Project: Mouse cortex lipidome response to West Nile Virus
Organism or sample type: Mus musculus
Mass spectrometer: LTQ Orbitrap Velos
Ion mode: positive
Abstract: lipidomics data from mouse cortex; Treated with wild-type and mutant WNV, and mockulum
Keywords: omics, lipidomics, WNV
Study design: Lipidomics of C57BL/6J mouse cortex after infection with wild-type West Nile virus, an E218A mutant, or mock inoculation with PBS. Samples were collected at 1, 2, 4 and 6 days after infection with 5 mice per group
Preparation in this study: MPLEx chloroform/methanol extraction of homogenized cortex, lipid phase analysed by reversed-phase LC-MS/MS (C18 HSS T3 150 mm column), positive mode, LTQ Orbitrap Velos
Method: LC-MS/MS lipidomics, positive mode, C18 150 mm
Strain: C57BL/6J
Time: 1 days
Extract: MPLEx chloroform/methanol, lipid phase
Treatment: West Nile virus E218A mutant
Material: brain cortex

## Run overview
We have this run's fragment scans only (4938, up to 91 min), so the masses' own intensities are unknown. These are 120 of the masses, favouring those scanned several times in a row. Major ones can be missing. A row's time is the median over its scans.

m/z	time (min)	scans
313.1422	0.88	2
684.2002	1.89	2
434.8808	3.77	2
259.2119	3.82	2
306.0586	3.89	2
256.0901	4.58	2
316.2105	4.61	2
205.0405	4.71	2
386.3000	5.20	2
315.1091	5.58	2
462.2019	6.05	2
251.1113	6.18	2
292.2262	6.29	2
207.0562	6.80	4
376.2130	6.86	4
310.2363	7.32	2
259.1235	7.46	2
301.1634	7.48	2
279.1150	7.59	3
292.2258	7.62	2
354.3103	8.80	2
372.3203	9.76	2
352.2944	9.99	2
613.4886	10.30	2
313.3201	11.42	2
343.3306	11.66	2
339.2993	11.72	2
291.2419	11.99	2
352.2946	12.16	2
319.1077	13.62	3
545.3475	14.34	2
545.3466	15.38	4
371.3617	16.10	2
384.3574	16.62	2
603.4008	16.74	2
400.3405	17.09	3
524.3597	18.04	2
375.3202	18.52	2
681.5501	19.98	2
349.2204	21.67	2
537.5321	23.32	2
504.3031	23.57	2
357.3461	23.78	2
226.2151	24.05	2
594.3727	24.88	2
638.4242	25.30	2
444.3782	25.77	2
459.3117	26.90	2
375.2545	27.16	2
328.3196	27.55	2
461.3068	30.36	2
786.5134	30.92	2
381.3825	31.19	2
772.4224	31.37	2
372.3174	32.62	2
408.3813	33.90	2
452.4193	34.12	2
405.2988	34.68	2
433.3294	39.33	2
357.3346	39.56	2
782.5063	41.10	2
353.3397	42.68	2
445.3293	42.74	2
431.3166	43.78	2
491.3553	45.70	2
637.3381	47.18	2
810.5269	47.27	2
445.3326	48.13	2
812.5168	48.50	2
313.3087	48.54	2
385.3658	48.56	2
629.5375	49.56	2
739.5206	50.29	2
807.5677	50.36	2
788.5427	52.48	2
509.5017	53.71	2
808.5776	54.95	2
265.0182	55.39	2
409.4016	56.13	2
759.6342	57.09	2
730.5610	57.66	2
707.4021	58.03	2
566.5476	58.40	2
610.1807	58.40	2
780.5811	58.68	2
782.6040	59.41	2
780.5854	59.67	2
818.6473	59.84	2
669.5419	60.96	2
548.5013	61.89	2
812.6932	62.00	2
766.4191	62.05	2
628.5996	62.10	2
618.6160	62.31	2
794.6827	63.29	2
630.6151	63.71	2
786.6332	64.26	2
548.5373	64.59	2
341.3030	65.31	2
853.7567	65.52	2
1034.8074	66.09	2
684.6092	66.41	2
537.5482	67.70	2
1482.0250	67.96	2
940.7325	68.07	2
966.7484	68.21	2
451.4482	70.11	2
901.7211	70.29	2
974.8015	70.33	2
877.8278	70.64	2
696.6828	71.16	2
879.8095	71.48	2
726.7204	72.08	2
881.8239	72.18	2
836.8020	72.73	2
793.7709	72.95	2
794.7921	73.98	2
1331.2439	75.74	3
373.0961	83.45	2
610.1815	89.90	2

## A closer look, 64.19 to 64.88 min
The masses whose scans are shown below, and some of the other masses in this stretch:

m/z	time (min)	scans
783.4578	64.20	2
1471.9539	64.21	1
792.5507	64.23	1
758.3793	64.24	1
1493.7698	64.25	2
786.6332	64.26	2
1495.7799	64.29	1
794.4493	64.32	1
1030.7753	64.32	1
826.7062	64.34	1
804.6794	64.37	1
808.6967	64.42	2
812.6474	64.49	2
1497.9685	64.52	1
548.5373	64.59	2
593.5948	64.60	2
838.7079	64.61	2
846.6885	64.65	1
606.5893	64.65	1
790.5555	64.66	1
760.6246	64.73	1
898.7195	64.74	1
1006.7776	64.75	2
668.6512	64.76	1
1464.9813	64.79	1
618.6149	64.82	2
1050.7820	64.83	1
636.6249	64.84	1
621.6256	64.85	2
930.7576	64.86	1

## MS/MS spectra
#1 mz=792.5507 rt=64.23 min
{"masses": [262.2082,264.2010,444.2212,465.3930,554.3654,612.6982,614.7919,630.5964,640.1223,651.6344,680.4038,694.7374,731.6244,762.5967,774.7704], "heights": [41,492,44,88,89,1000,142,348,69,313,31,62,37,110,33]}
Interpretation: Ion formula probably C45H79NO8P+. Some main peaks are unassigned, so the spectrum may be mixed.

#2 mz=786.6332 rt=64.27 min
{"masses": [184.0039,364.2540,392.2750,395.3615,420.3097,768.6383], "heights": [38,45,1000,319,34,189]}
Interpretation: Ion formula probably C45H89NO7P+.

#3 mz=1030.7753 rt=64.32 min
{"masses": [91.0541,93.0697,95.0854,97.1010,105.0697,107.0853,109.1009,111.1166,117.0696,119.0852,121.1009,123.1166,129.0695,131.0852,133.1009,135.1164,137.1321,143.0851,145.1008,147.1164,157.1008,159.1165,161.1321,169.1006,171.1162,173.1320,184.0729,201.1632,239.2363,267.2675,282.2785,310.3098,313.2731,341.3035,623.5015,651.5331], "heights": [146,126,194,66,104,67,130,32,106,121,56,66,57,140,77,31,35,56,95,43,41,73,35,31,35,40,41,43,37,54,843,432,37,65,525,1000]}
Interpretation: Ion formula probably C61H109NO9P+. A better scan would help confirm this.
Peaks:
  341.3035 = C21H41O3+
  310.3098 = C20H40NO+
  282.2785 = C18H36NO+
  267.2675 = C18H35O+
  201.1632 = C15H21+
  184.0729 = C5H15NO4P+
  159.1165 = C12H15+
  157.1008 = C12H13+
  147.1164 = C11H15+
  145.1008 = C11H13+
  143.0851 = C11H11+
  133.1009 = C10H13+
  131.0852 = C10H11+
  129.0695 = C10H9+
  123.1166 = C9H15+
  121.1009 = C9H13+
  119.0852 = C9H11+
  117.0696 = C9H9+
  109.1009 = C8H13+
  107.0853 = C8H11+
  105.0697 = C8H9+
  97.1010 = C7H13+
  95.0854 = C7H11+
  93.0697 = C7H9+
  91.0541 = C7H7+
Structure candidates for C61H108NO9P [M+H]+, most likely first:
  CCC=CCC=CCC=CCCCCCCCCCC(=O)OCC(COP(=O)(O)OCCNC(=O)CCCCCCCCCCCCCCC)OC(=O)CCCCCCCCCC=CCC=CCC=CCC: 6%
  CCC=CCC=CCC=CCC=CCC=CCC=CCCCCCCCCCCCCCCCCC(=O)OCC(COP(=O)(O)OCCNC(=O)CCCCCCCCCCCCCCC)OC(=O)CCC: 3%
  CCC=CCC=CCC=CCCCCCCCCCC(=O)OC(COC(=O)CCCCCCC=CCC=CCC=CCCCCC)COP(=O)(O)OCCNC(=O)CCCCCCCCCCCCCCC: 3%
  none of these: 88%

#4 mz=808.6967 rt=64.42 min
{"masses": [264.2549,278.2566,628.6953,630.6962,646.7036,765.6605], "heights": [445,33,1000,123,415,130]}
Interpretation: The ion is C49H94NO7+. A better scan would help confirm this.

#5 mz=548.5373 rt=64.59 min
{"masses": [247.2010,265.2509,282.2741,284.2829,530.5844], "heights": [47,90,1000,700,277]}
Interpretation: The ion is C36H70NO2+. A better scan would help confirm this. Some main peaks are unassigned, so the spectrum may be mixed.

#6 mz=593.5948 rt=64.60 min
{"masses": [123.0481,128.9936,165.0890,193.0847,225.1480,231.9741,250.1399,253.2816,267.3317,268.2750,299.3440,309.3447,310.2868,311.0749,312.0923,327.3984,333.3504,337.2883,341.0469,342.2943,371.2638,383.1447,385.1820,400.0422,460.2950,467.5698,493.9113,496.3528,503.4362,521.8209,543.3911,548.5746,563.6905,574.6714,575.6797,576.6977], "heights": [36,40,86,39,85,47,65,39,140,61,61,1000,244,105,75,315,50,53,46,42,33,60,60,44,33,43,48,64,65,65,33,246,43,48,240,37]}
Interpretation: The ion is C38H77N2O2+. A better scan would help confirm this.

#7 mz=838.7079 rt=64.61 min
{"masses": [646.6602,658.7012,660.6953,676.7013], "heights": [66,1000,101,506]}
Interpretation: The ion is C50H96NO8+. A better scan would help confirm this.

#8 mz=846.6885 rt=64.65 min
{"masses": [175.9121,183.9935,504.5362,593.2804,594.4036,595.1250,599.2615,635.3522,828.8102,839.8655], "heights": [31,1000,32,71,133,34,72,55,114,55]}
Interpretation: Ion formula probably C48H97NO8P+. A better scan would help confirm this.

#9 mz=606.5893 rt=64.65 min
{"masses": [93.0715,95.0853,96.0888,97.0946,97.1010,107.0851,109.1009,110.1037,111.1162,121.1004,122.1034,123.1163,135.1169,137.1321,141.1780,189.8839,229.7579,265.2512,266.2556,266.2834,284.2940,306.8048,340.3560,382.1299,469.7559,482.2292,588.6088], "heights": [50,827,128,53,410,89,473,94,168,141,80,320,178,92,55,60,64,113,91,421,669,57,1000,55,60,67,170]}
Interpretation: Fragments with one fitting formula: 137.1321 C10H17+, 135.1169 C10H15+, 123.1163 C9H15+, 121.1004 C9H13+, 111.1162 C8H15+, 109.1009 C8H13+, 107.0851 C8H11+, 97.1010 C7H13+, 95.0853 C7H11+.

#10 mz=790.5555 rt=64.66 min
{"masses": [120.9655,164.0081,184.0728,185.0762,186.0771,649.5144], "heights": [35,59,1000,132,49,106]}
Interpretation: Tentatively the lipid PS 36:1 (C42H80NO10P, [M+H]+). This spectrum alone may not be enough to confirm it.
Peaks:
  649.5144 = C36H74O7P+
  184.0728 = C5H15NO4P+

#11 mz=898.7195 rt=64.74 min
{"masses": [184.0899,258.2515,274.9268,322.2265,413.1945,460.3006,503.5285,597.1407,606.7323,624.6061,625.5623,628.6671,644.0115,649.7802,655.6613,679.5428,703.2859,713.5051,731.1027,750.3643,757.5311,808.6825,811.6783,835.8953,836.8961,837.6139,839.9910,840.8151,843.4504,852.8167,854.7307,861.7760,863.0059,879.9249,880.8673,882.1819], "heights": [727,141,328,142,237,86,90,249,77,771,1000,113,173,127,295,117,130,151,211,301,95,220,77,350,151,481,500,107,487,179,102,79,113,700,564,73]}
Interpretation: Ion formula probably C52H101NO8P+. A better scan would help confirm this.

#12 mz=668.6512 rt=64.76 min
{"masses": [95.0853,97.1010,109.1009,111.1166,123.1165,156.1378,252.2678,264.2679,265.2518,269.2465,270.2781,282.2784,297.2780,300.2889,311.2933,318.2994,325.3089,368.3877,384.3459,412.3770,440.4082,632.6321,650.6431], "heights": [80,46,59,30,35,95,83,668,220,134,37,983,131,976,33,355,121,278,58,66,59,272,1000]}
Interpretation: Probably Cer 42:0;O3, C42H85NO4, as [M+H]+.
Peaks:
  650.6431 = C42H84NO3+ (H2O lost)
  632.6321 = C42H82NO2+ (2 H2O lost)
  440.4082 = C27H54NO3+
  412.3770 = C25H50NO3+
  384.3459 = C23H46NO3+
  368.3877 = C24H50NO+
  325.3089 = C21H41O2+
  318.2994 = C18H40NO3+
  300.2889 = C18H38NO2+
  297.2780 = C19H37O2+
  282.2784 = C18H36NO+
  269.2465 = C17H33O2+
  265.2518 = C18H33O+
  264.2679 = C18H34N+
  252.2678 = C17H34N+
  156.1378 = C9H18NO+
  109.1009 = C8H13+
  97.1010 = C7H13+
  95.0853 = C7H11+

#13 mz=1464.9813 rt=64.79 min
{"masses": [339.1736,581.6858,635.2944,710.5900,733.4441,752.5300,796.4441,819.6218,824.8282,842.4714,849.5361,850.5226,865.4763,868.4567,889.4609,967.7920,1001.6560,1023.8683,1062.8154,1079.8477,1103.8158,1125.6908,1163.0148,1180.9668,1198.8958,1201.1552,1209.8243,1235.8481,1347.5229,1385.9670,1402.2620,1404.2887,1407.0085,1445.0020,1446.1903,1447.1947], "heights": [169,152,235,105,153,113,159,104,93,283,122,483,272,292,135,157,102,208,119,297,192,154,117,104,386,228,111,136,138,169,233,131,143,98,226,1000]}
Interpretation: Ion formula probably C81H144NO17P2+. Some main peaks are unassigned, so the spectrum may be mixed.

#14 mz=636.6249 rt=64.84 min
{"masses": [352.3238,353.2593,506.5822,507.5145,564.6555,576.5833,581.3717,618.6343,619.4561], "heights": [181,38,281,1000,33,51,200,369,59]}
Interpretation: Ion formula probably C41H82NO3+.

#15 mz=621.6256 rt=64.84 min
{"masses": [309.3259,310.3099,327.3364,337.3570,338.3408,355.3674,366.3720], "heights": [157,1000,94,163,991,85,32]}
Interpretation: C40H81N2O2+; most likely C40H80N2O2 as [M+H]+. No structure assigned.
Peaks:
  355.3674 = C22H47N2O+
  338.3408 = C22H44NO+
  337.3570 = C22H45N2+
  327.3364 = C20H43N2O+
  310.3099 = C20H40NO+
  309.3259 = C20H41N2+
Structure candidates for C40H80N2O2 [M+H]+, most likely first:
  CCCCCCCCCCCCCCCCCCCC(=O)NCCNC(=O)CCCCCCCCCCCCCCCCC (in silico): 21%
  none of these: 79%

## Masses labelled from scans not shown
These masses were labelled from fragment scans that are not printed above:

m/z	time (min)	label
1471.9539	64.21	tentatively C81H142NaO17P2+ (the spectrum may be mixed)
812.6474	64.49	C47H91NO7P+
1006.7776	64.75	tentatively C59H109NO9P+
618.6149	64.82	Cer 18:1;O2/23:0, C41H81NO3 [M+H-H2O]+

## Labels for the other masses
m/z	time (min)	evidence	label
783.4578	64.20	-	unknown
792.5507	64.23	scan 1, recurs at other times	tentatively C45H79NO8P+ (the spectrum may be mixed) (perhaps background, or a peak's tail)
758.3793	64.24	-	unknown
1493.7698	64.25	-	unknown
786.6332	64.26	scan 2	tentatively C45H89NO7P+
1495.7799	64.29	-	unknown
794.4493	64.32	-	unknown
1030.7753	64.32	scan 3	tentatively C61H109NO9P+
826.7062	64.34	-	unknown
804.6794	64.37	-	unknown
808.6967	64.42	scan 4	probably C49H94NO7+
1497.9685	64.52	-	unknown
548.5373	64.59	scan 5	probably C36H70NO2+ (the spectrum may be mixed)
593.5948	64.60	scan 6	probably C38H77N2O2+
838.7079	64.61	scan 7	probably C50H96NO8+
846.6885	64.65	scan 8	tentatively C48H97NO8P+
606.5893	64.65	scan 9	unknown
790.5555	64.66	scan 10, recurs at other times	tentatively PS 36:1, C42H80NO10P [M+H]+ (perhaps background, or a peak's tail)
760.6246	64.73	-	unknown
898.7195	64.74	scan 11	tentatively C52H101NO8P+
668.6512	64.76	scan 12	likely Cer 42:0;O3, C42H85NO4 [M+H]+
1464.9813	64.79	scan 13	tentatively C81H144NO17P2+ (the spectrum may be mixed)
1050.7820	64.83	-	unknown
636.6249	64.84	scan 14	tentatively C41H82NO3+
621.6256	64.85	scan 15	probably C40H80N2O2 [M+H]+
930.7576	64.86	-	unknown